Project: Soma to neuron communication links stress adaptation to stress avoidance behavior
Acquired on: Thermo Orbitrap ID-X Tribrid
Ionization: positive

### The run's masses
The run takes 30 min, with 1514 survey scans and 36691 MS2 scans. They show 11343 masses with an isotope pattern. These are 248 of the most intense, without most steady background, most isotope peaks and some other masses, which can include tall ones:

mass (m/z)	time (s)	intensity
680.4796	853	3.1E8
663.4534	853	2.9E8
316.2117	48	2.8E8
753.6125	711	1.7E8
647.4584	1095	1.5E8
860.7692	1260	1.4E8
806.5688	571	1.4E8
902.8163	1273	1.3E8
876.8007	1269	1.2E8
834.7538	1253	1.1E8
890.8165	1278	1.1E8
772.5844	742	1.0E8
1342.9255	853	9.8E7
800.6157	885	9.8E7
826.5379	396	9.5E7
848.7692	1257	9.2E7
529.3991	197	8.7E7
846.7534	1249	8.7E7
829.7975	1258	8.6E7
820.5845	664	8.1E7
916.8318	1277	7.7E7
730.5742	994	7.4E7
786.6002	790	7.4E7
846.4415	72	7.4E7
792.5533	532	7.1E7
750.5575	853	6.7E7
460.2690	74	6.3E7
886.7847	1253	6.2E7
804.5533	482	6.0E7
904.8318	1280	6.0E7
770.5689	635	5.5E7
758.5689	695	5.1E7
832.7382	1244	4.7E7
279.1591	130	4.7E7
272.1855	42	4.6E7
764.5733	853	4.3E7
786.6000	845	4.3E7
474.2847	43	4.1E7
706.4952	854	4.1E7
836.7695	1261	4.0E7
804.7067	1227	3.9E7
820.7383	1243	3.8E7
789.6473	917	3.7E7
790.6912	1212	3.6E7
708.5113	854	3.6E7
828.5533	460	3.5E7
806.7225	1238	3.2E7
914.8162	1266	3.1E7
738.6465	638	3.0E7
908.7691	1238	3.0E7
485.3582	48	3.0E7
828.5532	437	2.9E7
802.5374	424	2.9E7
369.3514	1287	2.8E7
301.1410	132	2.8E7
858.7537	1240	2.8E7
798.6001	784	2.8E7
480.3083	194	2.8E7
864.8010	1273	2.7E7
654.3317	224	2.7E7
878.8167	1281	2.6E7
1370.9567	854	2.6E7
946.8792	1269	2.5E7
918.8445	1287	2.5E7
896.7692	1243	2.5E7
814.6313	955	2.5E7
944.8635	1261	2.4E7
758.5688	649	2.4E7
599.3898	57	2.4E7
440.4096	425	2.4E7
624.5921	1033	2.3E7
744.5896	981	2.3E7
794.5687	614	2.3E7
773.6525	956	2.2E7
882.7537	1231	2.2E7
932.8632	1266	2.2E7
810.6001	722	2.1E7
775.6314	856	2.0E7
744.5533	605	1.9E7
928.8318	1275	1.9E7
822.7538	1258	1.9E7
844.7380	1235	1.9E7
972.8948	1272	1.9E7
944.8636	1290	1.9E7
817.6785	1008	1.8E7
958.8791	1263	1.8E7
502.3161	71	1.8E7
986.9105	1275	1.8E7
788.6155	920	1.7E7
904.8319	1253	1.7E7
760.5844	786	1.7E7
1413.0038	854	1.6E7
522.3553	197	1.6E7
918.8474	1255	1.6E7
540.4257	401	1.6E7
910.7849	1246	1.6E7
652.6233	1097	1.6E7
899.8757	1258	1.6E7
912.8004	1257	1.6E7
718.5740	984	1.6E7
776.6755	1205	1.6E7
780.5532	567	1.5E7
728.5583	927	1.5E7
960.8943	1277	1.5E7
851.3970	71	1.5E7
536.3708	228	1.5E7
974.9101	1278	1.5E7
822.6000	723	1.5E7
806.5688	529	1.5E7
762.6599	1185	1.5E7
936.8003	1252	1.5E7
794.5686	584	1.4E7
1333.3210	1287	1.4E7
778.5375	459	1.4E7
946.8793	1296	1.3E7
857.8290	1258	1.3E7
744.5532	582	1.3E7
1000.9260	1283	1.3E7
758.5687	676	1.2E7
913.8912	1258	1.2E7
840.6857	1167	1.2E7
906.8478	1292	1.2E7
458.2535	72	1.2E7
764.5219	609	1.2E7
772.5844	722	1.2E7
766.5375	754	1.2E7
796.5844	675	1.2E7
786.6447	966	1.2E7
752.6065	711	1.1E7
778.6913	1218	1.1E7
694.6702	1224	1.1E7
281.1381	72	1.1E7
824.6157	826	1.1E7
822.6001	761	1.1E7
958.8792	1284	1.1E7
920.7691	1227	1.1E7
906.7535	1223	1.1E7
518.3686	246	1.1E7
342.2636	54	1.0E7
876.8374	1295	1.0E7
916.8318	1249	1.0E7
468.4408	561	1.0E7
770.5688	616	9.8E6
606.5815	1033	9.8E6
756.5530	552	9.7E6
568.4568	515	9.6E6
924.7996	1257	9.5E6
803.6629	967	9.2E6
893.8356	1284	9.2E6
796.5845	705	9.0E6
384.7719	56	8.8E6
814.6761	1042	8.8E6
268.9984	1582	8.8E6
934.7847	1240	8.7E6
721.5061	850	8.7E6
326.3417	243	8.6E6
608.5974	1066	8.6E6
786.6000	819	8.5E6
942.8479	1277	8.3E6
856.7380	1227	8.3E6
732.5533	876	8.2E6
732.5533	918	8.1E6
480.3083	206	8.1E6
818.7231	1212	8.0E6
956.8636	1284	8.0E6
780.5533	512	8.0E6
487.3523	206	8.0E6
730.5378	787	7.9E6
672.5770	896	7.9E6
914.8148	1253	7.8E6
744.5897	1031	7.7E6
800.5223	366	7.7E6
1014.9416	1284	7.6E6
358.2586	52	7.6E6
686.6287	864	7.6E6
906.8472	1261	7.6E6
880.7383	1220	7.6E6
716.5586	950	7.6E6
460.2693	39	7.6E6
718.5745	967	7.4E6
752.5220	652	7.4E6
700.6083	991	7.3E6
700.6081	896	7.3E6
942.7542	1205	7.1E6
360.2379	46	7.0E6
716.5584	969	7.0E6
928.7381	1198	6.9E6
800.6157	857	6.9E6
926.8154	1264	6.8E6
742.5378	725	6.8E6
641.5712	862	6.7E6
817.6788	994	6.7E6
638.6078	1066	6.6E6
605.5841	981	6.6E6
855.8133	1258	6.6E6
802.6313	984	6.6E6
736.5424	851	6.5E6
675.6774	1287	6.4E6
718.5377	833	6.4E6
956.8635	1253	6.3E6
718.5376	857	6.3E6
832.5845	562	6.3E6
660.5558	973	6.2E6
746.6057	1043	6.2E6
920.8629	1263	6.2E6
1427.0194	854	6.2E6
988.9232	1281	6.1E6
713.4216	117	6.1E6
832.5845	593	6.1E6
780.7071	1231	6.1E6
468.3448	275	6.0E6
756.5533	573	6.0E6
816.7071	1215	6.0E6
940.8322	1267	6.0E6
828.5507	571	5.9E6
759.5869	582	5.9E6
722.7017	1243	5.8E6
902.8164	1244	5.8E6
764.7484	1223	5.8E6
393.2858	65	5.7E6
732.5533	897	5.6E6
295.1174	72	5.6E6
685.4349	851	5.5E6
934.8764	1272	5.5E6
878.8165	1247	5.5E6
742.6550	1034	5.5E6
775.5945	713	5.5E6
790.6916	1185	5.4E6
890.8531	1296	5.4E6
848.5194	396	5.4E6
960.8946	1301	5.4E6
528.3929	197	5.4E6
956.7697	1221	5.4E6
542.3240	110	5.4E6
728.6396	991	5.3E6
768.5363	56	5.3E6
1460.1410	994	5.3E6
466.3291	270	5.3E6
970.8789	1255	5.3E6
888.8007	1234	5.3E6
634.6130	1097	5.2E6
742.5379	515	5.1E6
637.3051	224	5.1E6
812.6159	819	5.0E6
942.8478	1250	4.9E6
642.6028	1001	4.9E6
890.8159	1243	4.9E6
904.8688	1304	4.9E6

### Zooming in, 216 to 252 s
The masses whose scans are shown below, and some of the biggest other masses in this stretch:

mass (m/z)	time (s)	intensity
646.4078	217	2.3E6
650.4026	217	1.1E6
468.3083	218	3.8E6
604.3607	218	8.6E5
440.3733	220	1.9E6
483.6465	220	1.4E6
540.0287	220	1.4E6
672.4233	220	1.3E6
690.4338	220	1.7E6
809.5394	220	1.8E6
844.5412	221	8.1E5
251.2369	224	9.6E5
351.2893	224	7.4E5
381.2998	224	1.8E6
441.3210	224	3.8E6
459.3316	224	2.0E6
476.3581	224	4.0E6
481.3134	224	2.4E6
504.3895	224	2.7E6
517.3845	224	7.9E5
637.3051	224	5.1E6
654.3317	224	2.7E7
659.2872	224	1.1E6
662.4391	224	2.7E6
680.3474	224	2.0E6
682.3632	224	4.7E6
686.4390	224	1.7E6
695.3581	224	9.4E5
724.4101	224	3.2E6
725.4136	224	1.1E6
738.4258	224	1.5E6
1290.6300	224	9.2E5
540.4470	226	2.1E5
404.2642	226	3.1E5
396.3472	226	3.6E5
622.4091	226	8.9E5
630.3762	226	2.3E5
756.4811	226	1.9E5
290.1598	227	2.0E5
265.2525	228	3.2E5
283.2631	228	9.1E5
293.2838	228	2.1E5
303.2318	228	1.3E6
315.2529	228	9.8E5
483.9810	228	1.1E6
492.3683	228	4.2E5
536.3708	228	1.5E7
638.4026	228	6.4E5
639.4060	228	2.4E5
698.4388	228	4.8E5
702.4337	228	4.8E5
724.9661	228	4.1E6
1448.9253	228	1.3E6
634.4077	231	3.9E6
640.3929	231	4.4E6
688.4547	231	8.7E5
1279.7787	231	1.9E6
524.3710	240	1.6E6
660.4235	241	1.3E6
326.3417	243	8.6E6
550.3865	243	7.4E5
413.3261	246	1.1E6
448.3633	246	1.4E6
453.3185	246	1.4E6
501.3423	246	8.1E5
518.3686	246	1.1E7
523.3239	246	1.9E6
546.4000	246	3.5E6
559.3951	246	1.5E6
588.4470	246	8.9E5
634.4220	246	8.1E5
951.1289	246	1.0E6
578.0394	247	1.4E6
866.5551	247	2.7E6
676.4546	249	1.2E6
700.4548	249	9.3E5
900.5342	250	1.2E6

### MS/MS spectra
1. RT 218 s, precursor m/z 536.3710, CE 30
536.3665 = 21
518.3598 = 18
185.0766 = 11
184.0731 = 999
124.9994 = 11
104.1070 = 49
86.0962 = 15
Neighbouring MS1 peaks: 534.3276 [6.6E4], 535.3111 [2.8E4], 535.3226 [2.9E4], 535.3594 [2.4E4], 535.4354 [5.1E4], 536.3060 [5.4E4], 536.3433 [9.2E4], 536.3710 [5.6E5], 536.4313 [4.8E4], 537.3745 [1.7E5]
Fragments are those of a lysophosphatidylcholine. Mass fits LPC 19:1, C27H54NO7P, as [M+H]+.
Assigned peaks:
104.1070 = C5H14NO+
184.0731 = C5H15NO4P+
536.3665 = precursor

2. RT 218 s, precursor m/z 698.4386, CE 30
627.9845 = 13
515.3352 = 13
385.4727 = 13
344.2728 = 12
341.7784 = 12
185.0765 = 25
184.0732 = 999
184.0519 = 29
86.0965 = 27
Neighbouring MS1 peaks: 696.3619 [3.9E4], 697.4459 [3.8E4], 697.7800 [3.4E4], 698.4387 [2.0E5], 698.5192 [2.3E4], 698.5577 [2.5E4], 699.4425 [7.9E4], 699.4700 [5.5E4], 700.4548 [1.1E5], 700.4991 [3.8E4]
Ion formula probably C35H66NNaO9P+. Another ion of the same compound would help confirm this.

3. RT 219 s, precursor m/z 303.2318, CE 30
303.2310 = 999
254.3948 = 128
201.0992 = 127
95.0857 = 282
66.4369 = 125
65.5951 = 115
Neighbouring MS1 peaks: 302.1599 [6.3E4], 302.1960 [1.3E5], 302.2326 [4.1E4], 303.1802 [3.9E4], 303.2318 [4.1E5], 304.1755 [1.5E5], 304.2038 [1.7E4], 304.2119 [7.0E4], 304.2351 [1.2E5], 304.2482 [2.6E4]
Ion formula C20H31O2+; adduct and structure open. A better scan would help confirm this.

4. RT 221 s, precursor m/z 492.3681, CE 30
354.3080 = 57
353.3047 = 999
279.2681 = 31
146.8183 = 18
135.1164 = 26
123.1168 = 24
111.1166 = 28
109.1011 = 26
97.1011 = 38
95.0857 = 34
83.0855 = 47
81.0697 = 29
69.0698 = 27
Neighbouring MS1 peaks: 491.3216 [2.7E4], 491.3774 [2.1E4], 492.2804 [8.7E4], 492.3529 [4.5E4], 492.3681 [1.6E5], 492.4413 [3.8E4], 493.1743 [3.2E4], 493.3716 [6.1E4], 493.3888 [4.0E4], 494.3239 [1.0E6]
Ion formula probably C29H50NO5+. The spectrum may be mixed.
Assigned peaks:
83.0855 = C6H11+
353.3047 = C22H41O3+

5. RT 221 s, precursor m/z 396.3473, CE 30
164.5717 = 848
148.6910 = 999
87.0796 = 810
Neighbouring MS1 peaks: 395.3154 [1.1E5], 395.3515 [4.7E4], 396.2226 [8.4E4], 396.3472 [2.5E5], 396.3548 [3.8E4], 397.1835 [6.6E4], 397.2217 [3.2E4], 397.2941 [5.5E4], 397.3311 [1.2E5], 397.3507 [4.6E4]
Ion formula probably C24H46NO3+. A better scan would help confirm this. Some main peaks are unassigned, so the spectrum may be mixed.

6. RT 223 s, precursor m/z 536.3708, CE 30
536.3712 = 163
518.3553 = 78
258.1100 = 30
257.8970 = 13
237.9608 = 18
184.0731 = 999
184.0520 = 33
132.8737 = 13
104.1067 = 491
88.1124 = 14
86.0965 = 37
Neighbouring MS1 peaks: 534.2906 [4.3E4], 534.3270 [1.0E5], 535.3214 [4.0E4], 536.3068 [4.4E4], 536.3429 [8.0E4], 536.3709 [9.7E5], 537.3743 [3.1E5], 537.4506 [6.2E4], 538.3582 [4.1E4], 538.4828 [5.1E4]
lysophosphatidylcholine; LPC 19:1; C27H54NO7P; [M+H]+.
Assigned peaks:
104.1067 = C5H14NO+
184.0731 = C5H15NO4P+
536.3712 = precursor

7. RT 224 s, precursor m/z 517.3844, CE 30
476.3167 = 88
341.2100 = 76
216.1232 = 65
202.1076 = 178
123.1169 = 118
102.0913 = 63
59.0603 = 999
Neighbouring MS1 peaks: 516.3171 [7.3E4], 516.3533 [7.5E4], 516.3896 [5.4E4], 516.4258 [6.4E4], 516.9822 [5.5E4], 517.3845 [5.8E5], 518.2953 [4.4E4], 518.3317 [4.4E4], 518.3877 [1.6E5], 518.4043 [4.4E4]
Ion formula C27H53N2O7+; adduct and structure open. Another ion of the same compound would help confirm this.
Assigned peaks:
59.0603 = C2H7N2+
102.0913 = C5H12NO+
123.1169 = C9H15+
202.1076 = C9H16NO4+
216.1232 = C10H18NO4+

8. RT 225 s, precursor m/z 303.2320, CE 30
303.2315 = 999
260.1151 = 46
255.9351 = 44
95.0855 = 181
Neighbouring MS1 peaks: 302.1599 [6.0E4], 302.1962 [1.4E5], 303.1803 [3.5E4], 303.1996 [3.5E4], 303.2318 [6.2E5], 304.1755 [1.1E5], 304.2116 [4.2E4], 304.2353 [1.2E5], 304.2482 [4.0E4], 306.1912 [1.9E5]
Ion formula C20H31O2+; adduct and structure open.
Assigned peaks:
95.0855 = C7H11+
303.2315 = precursor

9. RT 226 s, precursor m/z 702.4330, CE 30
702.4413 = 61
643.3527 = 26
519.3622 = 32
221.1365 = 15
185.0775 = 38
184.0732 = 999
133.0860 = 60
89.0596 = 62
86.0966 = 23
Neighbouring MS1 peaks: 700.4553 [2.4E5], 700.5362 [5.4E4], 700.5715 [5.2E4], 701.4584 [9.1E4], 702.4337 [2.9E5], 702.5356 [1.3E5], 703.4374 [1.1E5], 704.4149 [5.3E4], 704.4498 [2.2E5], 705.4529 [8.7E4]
A weak lead: PS 30:3, C36H64NO10P, [M+H]+.
Assigned peaks:
184.0732 = C5H15NO4P+
702.4413 = precursor

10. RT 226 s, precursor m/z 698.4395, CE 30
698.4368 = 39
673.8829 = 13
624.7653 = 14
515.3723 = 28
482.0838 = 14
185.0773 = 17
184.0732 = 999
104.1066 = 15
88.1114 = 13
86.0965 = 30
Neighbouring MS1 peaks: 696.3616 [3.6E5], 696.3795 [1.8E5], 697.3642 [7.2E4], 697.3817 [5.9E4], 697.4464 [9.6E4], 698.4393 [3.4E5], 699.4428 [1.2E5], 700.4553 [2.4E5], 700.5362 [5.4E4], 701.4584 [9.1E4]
No formula scored well. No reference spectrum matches.

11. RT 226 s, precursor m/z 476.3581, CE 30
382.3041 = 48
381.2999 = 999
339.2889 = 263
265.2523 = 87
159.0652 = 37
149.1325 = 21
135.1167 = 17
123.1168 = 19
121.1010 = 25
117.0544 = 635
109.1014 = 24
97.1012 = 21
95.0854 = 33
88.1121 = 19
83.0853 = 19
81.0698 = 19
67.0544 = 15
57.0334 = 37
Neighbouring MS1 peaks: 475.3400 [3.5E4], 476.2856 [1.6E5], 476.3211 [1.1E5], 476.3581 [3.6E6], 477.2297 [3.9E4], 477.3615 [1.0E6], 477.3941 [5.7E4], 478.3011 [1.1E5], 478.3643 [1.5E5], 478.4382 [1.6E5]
Ion formula C25H50NO7+; adduct and structure open.
Assigned peaks:
117.0544 = C5H9O3+
265.2523 = C18H33O+
339.2889 = C21H39O3+
381.2999 = C23H41O4+

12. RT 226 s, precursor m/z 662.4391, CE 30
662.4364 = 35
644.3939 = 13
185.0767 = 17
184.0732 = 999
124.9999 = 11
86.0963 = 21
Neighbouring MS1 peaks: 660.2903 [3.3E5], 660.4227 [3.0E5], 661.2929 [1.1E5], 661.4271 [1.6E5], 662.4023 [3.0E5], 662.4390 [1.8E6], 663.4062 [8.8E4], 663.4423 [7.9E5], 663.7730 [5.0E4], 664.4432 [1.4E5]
Likely the lipid PS O-28:2 (C34H64NO9P, [M+H]+).
Assigned peaks:
184.0732 = C5H15NO4P+
662.4364 = precursor

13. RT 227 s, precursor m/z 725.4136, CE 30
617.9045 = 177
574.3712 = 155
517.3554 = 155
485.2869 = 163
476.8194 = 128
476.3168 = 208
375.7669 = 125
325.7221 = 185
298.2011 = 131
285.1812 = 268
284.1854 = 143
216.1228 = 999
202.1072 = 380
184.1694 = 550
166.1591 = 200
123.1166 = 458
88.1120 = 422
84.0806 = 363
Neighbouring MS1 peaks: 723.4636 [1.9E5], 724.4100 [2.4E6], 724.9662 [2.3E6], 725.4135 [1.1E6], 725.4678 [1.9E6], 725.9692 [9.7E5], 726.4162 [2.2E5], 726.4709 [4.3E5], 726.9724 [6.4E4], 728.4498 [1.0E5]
Small ions: 166.1591 C11H20N+, 123.1166 C9H15+, 88.1120 C5H14N+, 84.0806 C5H10N+. Often a marker: 84.0806 (lysine or pipecolate immonium); isomers are possible. Candidate ion formulas, none certain: C42H58N2NaO7+, score 0.09. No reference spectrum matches. The spectrum may be mixed.

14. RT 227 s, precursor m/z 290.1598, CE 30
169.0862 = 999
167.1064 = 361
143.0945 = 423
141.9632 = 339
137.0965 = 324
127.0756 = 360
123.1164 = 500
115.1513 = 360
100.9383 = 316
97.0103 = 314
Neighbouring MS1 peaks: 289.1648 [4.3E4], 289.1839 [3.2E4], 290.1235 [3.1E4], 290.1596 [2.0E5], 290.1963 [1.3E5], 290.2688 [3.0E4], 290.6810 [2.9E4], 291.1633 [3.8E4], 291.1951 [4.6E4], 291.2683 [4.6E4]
Ion formula C13H24NO6+; adduct and structure open. A better scan would help confirm this. The spectrum may be mixed.
Assigned peaks:
123.1164 = C9H15+
127.0756 = C7H11O2+
137.0965 = C9H13O+
167.1064 = C10H15O2+
169.0862 = C9H13O3+

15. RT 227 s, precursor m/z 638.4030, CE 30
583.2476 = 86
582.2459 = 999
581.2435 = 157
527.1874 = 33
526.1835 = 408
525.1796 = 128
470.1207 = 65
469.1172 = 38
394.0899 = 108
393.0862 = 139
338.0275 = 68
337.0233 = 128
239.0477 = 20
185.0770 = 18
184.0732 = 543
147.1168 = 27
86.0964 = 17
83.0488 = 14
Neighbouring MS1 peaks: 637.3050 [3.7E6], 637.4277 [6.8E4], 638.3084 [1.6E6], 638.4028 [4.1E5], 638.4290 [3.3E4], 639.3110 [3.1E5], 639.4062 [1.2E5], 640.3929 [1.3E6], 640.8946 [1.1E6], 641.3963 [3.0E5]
Ion formula probably C31H61NO10P+. Some main peaks are unassigned, so the spectrum may be mixed. The spectrum may be mixed.

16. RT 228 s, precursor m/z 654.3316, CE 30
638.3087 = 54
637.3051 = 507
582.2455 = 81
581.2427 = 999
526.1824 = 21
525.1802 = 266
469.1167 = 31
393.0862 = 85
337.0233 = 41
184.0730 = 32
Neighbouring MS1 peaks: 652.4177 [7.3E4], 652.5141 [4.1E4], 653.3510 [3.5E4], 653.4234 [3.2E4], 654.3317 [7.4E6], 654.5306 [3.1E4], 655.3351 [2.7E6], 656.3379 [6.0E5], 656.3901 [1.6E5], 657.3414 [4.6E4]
Tentatively CC(C)(C)c1ccc(OP2(=O)OCC3(CO2)COP(=O)(Oc2ccc(C(C)(C)C)cc2C(C)(C)C)OC3)c(C(C)(C)C)c1 or a related isomer (C33H50O8P2, [M+NH4]+). A better scan would help confirm this.
Chance of each structure for C33H50O8P2 [M+NH4]+:
CC(C)(C)c1ccc(OP2(=O)OCC3(CO2)COP(=O)(Oc2ccc(C(C)(C)C)cc2C(C)(C)C)OC3)c(C(C)(C)C)c1, p=36%
CC(C)(C)c1cccc(C(C)(C)C)c1OP1(=O)OCC2(CO1)COP(=O)(Oc1c(C(C)(C)C)cccc1C(C)(C)C)OC2 (in silico), p=5%
not listed, p=59%
Assigned peaks:
337.0233 = C11H15O8P2+
393.0862 = C15H23O8P2+
525.1802 = C25H35O8P2+
581.2427 = C29H43O8P2+ (loss of C4H11N)
637.3051 = C33H51O8P2+ (loss of NH3)

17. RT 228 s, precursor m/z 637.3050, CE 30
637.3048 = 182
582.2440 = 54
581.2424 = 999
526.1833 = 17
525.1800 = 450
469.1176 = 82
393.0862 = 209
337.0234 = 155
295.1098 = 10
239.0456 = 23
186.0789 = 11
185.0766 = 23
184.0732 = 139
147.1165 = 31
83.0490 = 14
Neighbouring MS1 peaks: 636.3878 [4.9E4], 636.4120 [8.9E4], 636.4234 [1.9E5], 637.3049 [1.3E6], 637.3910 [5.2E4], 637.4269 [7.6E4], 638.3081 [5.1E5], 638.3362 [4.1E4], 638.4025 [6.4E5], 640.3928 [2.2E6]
Appears at about the same time as scan 16, and the two masses fit one molecule, C33H50O8P2, as [M+NH4]+ there and [M+H]+ here. That would make the ion C33H51O8P2+.
Chance of each structure for C33H50O8P2 [M+H]+:
CC(C)(C)c1ccc(OP2(=O)OCC3(CO2)COP(=O)(Oc2ccc(C(C)(C)C)cc2C(C)(C)C)OC3)c(C(C)(C)C)c1, p=47%
not listed, p=53%
Assigned peaks:
337.0234 = C11H15O8P2+
393.0862 = C15H23O8P2+
469.1176 = C21H27O8P2+
525.1800 = C25H35O8P2+
581.2424 = C29H43O8P2+ (loss of C4H8)
637.3048 = precursor

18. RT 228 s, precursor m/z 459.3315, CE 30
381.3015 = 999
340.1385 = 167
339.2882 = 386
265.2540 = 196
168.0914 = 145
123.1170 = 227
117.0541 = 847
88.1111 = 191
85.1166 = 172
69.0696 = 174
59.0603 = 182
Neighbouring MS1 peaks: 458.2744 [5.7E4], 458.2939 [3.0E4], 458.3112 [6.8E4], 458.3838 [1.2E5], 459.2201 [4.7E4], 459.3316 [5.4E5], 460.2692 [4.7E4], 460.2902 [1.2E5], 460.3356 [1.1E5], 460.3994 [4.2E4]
Appears at about the same time as scan 11, and together they fit one molecule, C25H46O7, as [M+NH4]+ there and [M+H]+ here. That would make the ion C25H47O7+.

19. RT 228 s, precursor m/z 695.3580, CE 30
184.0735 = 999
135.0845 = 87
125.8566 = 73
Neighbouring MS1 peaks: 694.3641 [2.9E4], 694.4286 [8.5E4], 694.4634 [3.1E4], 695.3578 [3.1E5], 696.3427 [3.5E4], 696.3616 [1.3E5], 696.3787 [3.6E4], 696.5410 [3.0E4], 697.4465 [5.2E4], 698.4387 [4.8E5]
Ion formula probably C35H57N2O8P2+. Another ion of the same compound would help confirm this.
Assigned peaks:
184.0735 = C5H15NO4P+

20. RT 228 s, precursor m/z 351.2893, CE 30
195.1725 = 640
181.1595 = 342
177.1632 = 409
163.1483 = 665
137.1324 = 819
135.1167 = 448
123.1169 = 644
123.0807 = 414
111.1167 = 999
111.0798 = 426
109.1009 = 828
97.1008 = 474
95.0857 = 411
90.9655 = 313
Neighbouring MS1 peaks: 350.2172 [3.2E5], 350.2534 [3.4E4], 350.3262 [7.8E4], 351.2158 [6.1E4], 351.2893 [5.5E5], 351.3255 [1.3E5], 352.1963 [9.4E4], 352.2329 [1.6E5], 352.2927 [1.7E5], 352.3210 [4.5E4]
Ion formula C22H39O3+; adduct and structure open.
Assigned peaks:
95.0857 = C7H11+
97.1008 = C7H13+
109.1009 = C8H13+
111.0798 = C7H11O+
111.1167 = C8H15+
123.0807 = C8H11O+
123.1169 = C9H15+
135.1167 = C10H15+
137.1324 = C10H17+
163.1483 = C12H19+
177.1632 = C13H21+

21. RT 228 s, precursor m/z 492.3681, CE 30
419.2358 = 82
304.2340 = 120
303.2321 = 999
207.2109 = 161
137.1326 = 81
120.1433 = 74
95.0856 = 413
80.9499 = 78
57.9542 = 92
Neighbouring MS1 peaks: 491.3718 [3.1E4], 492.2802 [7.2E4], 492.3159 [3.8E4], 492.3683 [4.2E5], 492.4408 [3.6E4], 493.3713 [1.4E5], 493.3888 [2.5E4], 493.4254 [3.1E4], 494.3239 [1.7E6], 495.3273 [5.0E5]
Ion formula probably C29H50NO5+.
Assigned peaks:
95.0856 = C7H11+
137.1326 = C10H17+
207.2109 = C15H27+
303.2321 = C20H31O2+

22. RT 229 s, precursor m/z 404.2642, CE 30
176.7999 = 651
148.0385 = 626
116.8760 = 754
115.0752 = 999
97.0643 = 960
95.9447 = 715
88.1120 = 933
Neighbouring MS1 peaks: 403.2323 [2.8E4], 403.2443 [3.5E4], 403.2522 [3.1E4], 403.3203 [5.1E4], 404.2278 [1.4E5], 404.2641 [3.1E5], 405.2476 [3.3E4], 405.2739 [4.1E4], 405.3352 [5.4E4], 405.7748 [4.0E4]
Ion formula probably C20H38NO7+. A better scan would help confirm this.
Assigned peaks:
88.1120 = C5H14N+
97.0643 = C6H9O+
115.0752 = C6H11O2+
148.0385 = C8H6NO2+

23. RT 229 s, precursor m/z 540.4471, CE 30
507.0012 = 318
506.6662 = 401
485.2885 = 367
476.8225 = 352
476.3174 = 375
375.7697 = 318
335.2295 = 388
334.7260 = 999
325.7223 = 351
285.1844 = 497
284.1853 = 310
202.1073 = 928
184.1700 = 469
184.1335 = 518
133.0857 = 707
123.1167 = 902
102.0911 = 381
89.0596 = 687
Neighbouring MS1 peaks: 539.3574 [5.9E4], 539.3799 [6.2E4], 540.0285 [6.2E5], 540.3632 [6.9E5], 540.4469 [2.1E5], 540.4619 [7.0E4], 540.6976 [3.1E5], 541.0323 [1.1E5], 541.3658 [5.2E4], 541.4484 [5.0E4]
Ion formula C28H62NO8+; adduct and structure open. A better scan would help confirm this. The spectrum may be mixed.

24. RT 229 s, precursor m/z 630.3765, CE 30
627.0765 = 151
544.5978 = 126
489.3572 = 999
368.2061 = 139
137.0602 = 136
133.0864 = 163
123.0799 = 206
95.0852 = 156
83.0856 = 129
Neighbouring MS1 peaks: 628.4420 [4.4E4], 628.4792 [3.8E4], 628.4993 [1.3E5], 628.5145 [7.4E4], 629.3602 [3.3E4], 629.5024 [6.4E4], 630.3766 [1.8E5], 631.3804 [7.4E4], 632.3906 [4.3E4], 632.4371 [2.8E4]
Ion formula probably C32H57NO9P+. Another ion of the same compound would help confirm this.
Assigned peaks:
83.0856 = C6H11+
95.0852 = C7H11+
123.0799 = C8H11O+
137.0602 = C8H9O2+
368.2061 = C19H30NO6+
489.3572 = C30H49O5+

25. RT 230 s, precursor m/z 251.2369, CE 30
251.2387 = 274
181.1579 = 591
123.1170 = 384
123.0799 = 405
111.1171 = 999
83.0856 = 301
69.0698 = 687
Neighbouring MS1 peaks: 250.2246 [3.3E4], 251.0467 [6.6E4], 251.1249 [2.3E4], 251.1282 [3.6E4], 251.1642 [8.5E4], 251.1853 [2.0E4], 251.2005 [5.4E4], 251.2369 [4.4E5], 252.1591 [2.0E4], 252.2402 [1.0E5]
Ion formula C17H31O+; adduct and structure open.
Assigned peaks:
69.0698 = C5H9+
83.0856 = C6H11+
111.1171 = C8H15+
123.0799 = C8H11O+
123.1170 = C9H15+
181.1579 = C12H21O+ (loss of C5H10)
251.2387 = precursor

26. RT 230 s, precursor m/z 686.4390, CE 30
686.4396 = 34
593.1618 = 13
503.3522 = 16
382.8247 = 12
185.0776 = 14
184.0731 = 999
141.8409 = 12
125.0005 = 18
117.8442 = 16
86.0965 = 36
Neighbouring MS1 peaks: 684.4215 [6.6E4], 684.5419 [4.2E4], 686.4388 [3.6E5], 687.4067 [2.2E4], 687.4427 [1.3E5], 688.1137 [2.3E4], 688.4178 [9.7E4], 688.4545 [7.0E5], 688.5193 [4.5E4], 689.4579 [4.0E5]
Likely the lipid PS O-30:4 (C36H64NO9P, [M+H]+).
Assigned peaks:
184.0731 = C5H15NO4P+
686.4396 = precursor

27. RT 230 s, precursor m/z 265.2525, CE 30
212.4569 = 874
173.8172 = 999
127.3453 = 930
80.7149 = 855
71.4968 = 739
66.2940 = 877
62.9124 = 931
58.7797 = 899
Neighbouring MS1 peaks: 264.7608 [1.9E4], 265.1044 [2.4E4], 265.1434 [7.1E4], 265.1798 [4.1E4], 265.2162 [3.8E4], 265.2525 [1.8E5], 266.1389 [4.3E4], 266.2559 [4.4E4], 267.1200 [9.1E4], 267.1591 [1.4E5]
Ion formula C18H33O+; adduct and structure open. A better scan would help confirm this. Some main peaks are unassigned, so the spectrum may be mixed. The spectrum may be mixed.

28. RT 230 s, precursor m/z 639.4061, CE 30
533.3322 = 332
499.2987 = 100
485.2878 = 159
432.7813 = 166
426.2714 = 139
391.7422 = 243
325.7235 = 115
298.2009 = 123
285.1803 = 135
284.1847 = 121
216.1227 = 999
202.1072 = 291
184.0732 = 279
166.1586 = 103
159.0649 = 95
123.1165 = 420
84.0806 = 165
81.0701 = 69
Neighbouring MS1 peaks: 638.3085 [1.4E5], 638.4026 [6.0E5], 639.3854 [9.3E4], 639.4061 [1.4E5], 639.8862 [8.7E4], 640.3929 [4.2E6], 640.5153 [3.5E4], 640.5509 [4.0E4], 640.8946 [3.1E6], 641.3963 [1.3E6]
Small ions: 166.1586 C11H20N+, 159.0649 C7H11O4+, 123.1165 C9H15+, 84.0806 C5H10N+, 81.0701 C6H9+. Often a marker: 84.0806 (lysine or pipecolate immonium); isomers are possible. No formula scored well. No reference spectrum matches. The spectrum may be mixed.

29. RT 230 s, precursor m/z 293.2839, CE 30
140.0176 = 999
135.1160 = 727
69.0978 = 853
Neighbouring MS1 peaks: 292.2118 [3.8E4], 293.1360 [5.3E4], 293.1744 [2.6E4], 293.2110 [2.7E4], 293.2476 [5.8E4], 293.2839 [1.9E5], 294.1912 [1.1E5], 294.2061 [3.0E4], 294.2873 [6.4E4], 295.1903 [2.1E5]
Ion formula C20H37O+; adduct and structure open. Another ion of the same compound would help confirm this. Some main peaks are unassigned, so the spectrum may be mixed.

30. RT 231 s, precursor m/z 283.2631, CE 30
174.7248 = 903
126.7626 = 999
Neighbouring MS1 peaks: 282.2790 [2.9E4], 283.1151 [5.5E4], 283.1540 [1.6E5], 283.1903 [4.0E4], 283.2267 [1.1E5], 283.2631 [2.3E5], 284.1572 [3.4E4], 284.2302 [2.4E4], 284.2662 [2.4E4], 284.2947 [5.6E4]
Ion formula C18H35O2+; adduct and structure open. A better scan would help confirm this. Some main peaks are unassigned, so the spectrum may be mixed. The spectrum may be mixed.

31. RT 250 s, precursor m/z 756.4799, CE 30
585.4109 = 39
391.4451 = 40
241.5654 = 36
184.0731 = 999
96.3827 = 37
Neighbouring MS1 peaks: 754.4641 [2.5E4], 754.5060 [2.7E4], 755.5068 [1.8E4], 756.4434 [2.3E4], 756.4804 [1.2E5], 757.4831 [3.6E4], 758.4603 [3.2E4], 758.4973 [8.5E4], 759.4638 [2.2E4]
Likely the lipid PS 34:4 (C40H70NO10P, [M+H]+).
Assigned peaks:
184.0731 = C5H15NO4P+

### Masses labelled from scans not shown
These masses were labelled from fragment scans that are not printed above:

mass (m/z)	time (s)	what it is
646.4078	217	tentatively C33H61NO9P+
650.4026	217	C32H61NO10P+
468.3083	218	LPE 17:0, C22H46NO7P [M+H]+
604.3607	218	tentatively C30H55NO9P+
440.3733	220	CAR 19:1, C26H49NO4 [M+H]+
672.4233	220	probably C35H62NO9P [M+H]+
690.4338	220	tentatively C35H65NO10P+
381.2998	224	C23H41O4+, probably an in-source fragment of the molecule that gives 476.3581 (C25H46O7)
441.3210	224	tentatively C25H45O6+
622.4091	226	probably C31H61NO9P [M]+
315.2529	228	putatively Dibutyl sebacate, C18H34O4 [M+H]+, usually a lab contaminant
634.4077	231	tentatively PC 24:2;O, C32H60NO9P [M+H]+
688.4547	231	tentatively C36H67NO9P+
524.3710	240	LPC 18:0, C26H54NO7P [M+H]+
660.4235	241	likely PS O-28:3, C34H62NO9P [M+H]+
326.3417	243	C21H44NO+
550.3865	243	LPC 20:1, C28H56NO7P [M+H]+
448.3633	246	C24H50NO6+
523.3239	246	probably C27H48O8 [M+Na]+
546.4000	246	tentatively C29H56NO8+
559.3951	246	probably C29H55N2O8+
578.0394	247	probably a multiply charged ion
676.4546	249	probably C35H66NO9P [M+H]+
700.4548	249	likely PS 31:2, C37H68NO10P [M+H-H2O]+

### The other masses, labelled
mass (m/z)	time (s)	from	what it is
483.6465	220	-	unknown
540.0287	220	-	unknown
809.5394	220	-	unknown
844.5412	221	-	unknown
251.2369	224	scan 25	C17H31O+
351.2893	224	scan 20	C22H39O3+
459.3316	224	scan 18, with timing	probably [M+H]+ of the molecule that gives 476.3581 (C25H46O7)
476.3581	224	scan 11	C25H50NO7+, which with 459.3316, 481.3134 and 381.2998 fits [M+NH4]+ of C25H46O7
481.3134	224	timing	probably [M+Na]+ of the molecule that gives 476.3581 (C25H46O7)
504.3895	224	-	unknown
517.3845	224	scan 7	probably C27H53N2O7+
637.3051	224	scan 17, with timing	probably [M+H]+ of the molecule that gives 654.3317 (C33H50O8P2), usually a lab contaminant
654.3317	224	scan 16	tentatively CC(C)(C)c1ccc(OP2(=O)OCC3(CO2)COP(=O)(Oc2ccc(C(C)(C)C)cc2C(C)(C)C)OC3)c(C(C)(C)C)c1 or an isomer, C33H50O8P2 [M+NH4]+, usually a lab contaminant
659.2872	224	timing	probably [M+Na]+ of the molecule that gives 654.3317 (C33H50O8P2), usually a lab contaminant
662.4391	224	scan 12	likely PS O-28:2, C34H64NO9P [M+H]+
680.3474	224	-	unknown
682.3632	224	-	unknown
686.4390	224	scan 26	likely PS O-30:4, C36H64NO9P [M+H]+
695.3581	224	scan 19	tentatively C35H57N2O8P2+
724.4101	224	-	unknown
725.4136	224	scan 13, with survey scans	probably an isotope peak of 724.4101
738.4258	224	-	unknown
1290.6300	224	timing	probably [2M+NH4]+ of the molecule that gives 654.3317 (C33H50O8P2), usually a lab contaminant
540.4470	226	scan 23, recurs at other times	probably C28H62NO8+ (the spectrum may be mixed) (perhaps background, or a peak's tail)
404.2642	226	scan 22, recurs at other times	tentatively C20H38NO7+ (perhaps background, or a peak's tail)
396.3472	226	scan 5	tentatively C24H46NO3+ (the spectrum may be mixed)
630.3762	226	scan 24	tentatively C32H57NO9P+
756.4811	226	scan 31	likely PS 34:4, C40H70NO10P [M+H]+
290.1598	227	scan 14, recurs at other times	probably C13H24NO6+ (the spectrum may be mixed) (perhaps background, or a peak's tail)
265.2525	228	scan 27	probably C18H33O+ (the spectrum may be mixed)
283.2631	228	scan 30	probably C18H35O2+ (the spectrum may be mixed)
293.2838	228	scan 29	probably C20H37O+ (the spectrum may be mixed)
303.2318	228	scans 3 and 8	probably C20H31O2+
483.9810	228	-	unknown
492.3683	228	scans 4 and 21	tentatively C29H50NO5+ (the spectrum may be mixed)
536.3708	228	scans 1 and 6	LPC 19:1, C27H54NO7P [M+H]+
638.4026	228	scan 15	tentatively C31H61NO10P+ (the spectrum may be mixed)
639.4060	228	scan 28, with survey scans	probably an isotope peak of 638.4026
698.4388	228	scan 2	tentatively C35H66NNaO9P+
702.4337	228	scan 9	tentatively PS 30:3, C36H64NO10P [M+H]+
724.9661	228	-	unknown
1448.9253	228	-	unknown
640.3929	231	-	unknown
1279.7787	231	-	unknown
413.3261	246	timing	probably [M+H-H2O]+ of the molecule that gives 448.3633 (C24H46O6)
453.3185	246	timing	probably [M+Na]+ of the molecule that gives 448.3633 (C24H46O6)
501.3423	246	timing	probably [M+H]+ of the molecule that gives 523.3239 (C27H48O8)
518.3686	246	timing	probably [M+NH4]+ of the molecule that gives 523.3239 (C27H48O8)
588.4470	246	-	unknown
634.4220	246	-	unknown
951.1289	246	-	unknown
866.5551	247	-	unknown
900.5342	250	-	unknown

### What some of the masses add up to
- At 224 s, 4 masses probably come from one molecule, tentatively CC(C)(C)c1ccc(OP2(=O)OCC3(CO2)COP(=O)(Oc2ccc(C(C)(C)C)cc2C(C)(C)C)OC3)c(C(C)(C)C)c1 or an isomer (C33H50O8P2), usually a lab contaminant: 654.3317 [M+NH4]+, 637.3051 [M+H]+, 659.2872 [M+Na]+ and 1290.6300 [2M+NH4]+.
- At 224 s, 4 masses probably come from one molecule, C25H46O7: 476.3581 [M+NH4]+, 459.3316 [M+H]+, 481.3134 [M+Na]+ and 381.2998 fragment.
- At 246 s, 3 masses probably come from one molecule, C27H48O8: 523.3239 [M+Na]+, 501.3423 [M+H]+ and 518.3686 [M+NH4]+.
- At 246 s, 3 masses probably come from one molecule, C24H46O6: 448.3633 [M+NH4]+, 453.3185 [M+Na]+ and 413.3261 [M+H-H2O]+.